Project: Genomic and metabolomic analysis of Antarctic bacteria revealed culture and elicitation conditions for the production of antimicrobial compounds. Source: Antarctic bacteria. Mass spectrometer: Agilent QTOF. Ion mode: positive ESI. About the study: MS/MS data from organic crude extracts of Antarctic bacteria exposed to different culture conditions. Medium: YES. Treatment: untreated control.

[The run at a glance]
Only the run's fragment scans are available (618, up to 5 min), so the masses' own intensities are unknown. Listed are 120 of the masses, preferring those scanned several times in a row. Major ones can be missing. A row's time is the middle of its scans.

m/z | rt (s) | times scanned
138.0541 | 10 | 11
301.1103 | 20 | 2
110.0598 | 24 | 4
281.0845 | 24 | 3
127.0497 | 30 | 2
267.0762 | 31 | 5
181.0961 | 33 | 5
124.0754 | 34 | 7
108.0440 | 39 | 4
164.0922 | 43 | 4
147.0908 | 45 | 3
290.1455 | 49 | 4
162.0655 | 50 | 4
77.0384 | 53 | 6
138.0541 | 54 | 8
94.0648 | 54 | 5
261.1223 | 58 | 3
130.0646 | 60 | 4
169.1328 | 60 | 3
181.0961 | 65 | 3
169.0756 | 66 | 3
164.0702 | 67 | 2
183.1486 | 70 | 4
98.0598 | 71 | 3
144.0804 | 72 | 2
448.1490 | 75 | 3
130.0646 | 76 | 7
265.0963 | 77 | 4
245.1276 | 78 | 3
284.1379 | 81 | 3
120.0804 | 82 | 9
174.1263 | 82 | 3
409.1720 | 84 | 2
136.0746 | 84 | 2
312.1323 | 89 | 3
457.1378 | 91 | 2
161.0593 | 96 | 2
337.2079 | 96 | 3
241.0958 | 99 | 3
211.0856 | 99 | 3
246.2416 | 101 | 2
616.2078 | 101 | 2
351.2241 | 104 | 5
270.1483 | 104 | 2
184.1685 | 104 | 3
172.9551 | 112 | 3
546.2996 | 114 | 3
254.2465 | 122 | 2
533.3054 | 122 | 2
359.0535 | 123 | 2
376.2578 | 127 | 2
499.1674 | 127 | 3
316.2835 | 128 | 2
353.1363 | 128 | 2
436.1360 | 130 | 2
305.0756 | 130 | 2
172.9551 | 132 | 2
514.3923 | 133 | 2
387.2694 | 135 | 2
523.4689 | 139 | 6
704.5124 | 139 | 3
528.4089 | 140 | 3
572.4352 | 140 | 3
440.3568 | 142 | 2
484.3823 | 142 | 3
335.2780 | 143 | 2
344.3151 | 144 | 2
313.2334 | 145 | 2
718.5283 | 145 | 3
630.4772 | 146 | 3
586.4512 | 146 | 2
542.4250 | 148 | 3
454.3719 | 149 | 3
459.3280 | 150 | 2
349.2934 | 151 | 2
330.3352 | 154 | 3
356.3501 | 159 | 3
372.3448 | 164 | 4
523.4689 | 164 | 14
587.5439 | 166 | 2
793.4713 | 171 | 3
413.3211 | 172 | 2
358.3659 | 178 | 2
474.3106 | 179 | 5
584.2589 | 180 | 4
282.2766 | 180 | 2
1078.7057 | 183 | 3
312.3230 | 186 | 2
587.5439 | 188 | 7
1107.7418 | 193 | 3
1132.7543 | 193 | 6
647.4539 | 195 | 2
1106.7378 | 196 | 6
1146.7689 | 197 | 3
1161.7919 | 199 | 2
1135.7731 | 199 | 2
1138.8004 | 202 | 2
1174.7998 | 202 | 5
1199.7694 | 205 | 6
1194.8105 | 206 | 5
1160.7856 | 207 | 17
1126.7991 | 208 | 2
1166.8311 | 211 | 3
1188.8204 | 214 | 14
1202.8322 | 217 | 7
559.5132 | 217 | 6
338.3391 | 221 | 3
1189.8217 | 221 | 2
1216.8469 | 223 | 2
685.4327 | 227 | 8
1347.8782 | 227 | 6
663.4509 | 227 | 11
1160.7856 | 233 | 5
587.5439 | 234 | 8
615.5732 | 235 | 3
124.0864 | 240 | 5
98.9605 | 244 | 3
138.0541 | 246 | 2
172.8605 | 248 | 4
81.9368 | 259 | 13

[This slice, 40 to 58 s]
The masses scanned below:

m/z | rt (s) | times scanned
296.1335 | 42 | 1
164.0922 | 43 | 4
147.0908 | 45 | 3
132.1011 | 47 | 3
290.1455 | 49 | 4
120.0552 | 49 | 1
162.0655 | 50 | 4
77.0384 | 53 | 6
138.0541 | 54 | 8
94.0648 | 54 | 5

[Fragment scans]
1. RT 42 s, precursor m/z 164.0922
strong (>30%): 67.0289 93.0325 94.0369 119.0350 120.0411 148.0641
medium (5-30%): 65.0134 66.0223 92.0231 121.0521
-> [M+H]+ of C7H9N5; best candidate, uncertain: 6-dimethylaminopurine, CN(C)c1ncnc2nc[nH]c12. Class: Imidazopyrimidines.
Fragment ions:
65.0134 C3HN2+ loss of C4H9N3
67.0289 C3H3N2+ loss of C4H7N3
92.0231 C4H2N3+ loss of C3H8N2
119.0350 C5H3N4+ loss of C2H7N
121.0521 C5H5N4+ loss of C2H5N
Candidates for C7H9N5 [M+H]+, with the chance of each:
6-dimethylaminopurine, CN(C)c1ncnc2nc[nH]c12: 61%
something else: 39%

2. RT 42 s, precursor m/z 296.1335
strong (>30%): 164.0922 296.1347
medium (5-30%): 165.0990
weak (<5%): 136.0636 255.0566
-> Ion C12H18N5O4+, likely [M+H]+ of C12H17N5O4; structure open. Class: Purine nucleosides.
Fragment ions:
164.0922 C7H10N5+
296.1347 C12H18N5O4+ (precursor)
Candidates for C12H17N5O4 [M+H]+, with the chance of each:
n6-ethyladenosine, CCNc1ncnc2c1ncn2C1OC(CO)C(O)C1O: 37%
something else: 63%

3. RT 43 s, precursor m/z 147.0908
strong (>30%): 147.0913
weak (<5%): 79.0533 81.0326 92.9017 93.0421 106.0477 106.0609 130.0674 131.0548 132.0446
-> Ion formula C9H11N2+; adduct and structure open. A better scan would help confirm this.

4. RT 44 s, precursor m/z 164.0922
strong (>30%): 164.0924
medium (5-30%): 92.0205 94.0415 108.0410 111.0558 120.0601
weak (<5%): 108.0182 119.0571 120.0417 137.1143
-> Tentative composition C7H10N5+.

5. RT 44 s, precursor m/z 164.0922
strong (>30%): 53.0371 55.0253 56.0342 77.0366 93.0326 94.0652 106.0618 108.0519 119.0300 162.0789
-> [M+H]+ of C7H9N5; best candidate, uncertain: 6-dimethylaminopurine, CN(C)c1ncnc2nc[nH]c12. Much of the strong signal is not assigned to this ion.

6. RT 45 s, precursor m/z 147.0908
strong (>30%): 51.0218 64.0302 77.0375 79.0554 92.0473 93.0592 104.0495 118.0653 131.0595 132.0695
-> Ion C9H11N2+, likely [M+H]+ of C9H10N2; structure open.
Fragment ions:
51.0218 C4H3+ loss of C5H8N2
77.0375 C6H5+ loss of C3H6N2
79.0554 C6H7+ loss of C3H4N2
104.0495 C7H6N+ loss of C2H5N
118.0653 C8H8N+ loss of CH3N
131.0595 C8H7N2+ loss of CH4
Candidates for C9H10N2 [M+H]+, with the chance of each:
Dimethylbenzimidazole, Cc1cc2nc[nH]c2cc1C: 25%
Myosmine, c1cncc(C2=NCCC2)c1: 4%
Cc1cnc2c(n1)C=CC2C (in silico): 4%
1,3-Dimethylpyrrolo[1,2-a]pyrazine, Cc1cn2cccc2c(C)n1: 3%
something else: 64%

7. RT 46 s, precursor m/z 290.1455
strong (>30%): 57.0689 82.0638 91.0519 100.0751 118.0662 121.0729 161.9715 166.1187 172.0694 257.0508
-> Low-mass fragments fit 172.0694 C6H10N3O3+, 57.0689 C4H9+.

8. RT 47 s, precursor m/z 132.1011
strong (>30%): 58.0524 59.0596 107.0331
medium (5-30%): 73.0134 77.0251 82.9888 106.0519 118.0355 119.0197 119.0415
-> Tentative composition C6H14NO2+. Much of the strong signal is not assigned to this ion.

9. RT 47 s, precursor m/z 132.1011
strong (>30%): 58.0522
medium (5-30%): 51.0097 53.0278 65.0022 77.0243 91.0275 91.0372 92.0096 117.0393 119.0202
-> Tentative composition C6H14NO2+. A better scan would help confirm this. Much of the strong signal is not assigned to this ion.

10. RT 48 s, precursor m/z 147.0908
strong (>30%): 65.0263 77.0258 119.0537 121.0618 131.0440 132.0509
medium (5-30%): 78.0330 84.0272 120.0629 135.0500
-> Tentative composition C9H11N2+.

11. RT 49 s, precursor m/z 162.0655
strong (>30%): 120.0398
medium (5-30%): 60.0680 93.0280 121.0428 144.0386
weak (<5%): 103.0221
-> Ion formula C8H8N3O+; adduct and structure open. A better scan would help confirm this. Much of the strong signal is not assigned to this ion.

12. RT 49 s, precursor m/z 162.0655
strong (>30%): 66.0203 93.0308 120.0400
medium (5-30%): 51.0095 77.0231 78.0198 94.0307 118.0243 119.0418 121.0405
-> Ion formula C8H8N3O+; adduct and structure open. A better scan would help confirm this. Much of the strong signal is not assigned to this ion.

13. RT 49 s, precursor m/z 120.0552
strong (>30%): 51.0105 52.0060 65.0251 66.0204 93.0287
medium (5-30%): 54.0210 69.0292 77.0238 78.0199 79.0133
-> [M+H]+ of C6H5N3; best candidate, uncertain: Benzotriazole, c1ccc2n[nH]nc2c1. A better scan would help confirm this.
Candidates for C6H5N3 [M+H]+, with the chance of each:
Benzotriazole, c1ccc2n[nH]nc2c1: 62%
1H-pyrrolo[3,2-b]pyrrol-5-imine, N=C1C=c2[nH]ccc2=N1: 3%
something else: 35%

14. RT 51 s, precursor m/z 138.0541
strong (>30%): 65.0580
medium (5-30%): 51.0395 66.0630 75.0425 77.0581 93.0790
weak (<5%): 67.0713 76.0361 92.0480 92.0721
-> Tentative composition C7H8NO2+. Much of the strong signal is not assigned to this ion.

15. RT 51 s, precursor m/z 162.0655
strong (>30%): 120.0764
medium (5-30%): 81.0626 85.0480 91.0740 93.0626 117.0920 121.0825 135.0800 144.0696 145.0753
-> Ion formula C8H8N3O+; adduct and structure open. A better scan would help confirm this. Much of the strong signal is not assigned to this ion.

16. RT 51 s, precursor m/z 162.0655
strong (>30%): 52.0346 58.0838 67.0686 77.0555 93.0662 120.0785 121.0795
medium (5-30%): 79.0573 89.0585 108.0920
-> Ion formula C8H8N3O+; adduct and structure open. A better scan would help confirm this. Much of the strong signal is not assigned to this ion.

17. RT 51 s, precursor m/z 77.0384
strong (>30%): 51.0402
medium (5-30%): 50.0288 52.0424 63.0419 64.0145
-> Ion formula C6H5+; adduct and structure open. This ion alone may not settle the call. Much of the strong signal is not assigned to this ion.

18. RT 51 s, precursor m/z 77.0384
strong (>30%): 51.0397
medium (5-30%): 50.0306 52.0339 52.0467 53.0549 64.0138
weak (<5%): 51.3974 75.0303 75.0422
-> Ion formula C6H5+; adduct and structure open. This ion alone may not settle the call. Much of the strong signal is not assigned to this ion.

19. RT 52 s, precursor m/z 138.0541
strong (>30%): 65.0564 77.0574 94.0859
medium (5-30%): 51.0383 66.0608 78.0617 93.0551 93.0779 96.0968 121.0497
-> Tentative composition C7H8NO2+. A better scan would help confirm this. Much of the strong signal is not assigned to this ion.

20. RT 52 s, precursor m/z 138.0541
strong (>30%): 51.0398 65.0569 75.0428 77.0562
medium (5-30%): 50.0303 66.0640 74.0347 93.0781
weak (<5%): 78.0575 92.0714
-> Tentative composition C7H8NO2+. Much of the strong signal is not assigned to this ion.

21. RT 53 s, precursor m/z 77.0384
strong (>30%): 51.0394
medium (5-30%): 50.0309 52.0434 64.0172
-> Ion formula C6H5+; adduct and structure open. This ion alone may not settle the call. Much of the strong signal is not assigned to this ion.

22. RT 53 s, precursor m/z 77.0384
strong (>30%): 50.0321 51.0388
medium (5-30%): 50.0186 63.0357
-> Ion formula C6H5+; adduct and structure open. This ion alone may not settle the call. Much of the strong signal is not assigned to this ion.

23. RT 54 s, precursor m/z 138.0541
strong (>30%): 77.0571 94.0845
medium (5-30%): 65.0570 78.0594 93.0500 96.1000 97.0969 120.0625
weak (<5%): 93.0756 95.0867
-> Tentative composition C7H8NO2+.

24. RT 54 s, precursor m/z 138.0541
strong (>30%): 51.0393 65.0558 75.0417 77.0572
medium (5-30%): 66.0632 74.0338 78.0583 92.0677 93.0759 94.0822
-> Tentative composition C7H8NO2+. Much of the strong signal is not assigned to this ion.

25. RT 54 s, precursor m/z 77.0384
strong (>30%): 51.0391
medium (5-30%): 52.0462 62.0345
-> Tentative composition C6H5+. Much of the strong signal is not assigned to this ion.

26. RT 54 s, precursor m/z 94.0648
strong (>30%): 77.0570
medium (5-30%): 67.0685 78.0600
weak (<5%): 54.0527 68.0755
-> Ion formula C6H8N+; adduct and structure open.

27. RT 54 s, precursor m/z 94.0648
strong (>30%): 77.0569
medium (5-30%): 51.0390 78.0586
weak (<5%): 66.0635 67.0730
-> Ion formula C6H8N+; adduct and structure open. Much of the strong signal is not assigned to this ion.

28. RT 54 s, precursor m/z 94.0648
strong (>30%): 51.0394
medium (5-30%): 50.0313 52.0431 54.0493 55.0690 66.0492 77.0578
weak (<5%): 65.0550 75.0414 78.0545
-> Ion formula C6H8N+; adduct and structure open. Much of the strong signal is not assigned to this ion.

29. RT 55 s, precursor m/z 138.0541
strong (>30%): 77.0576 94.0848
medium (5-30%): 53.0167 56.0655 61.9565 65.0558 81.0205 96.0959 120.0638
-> Tentative composition C7H8NO2+.

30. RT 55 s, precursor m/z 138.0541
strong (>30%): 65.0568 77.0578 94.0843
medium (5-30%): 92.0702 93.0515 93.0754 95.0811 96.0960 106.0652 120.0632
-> Tentative composition C7H8NO2+. A better scan would help confirm this. Much of the strong signal is not assigned to this ion.

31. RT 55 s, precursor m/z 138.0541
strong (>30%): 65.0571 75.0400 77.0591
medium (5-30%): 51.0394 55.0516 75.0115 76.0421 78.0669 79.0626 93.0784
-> Tentative composition C7H8NO2+. Much of the strong signal is not assigned to this ion.

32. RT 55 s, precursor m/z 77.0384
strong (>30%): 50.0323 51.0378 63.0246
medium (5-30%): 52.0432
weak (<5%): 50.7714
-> Ion formula C6H5+; adduct and structure open. This ion alone may not settle the call. Much of the strong signal is not assigned to this ion.

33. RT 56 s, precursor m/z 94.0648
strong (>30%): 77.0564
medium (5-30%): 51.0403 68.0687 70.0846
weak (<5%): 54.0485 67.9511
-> Tentative composition C6H8N+.

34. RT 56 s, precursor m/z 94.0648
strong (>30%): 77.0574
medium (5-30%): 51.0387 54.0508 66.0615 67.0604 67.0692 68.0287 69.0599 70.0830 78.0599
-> Ion formula C6H8N+; adduct and structure open. Much of the strong signal is not assigned to this ion.

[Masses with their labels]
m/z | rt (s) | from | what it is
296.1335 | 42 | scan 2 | probably C12H17N5O4 [M+H]+
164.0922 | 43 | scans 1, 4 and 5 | tentatively 6-dimethylaminopurine, C7H9N5 [M+H]+
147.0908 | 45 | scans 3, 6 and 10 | probably C9H10N2 [M+H]+
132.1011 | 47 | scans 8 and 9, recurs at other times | tentatively C6H14NO2+ (the spectrum may be mixed) (perhaps background, or a peak's tail)
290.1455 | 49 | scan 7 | not assigned
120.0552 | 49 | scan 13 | tentatively Benzotriazole, C6H5N3 [M+H]+, usually a lab contaminant
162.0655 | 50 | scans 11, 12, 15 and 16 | probably C8H8N3O+ (the spectrum may be mixed)
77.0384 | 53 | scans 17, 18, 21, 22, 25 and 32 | probably C6H5+ (the spectrum may be mixed)
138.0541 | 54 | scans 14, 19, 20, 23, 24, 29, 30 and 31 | tentatively C7H8NO2+ (the spectrum may be mixed)
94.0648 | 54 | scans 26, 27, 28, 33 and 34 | probably C6H8N+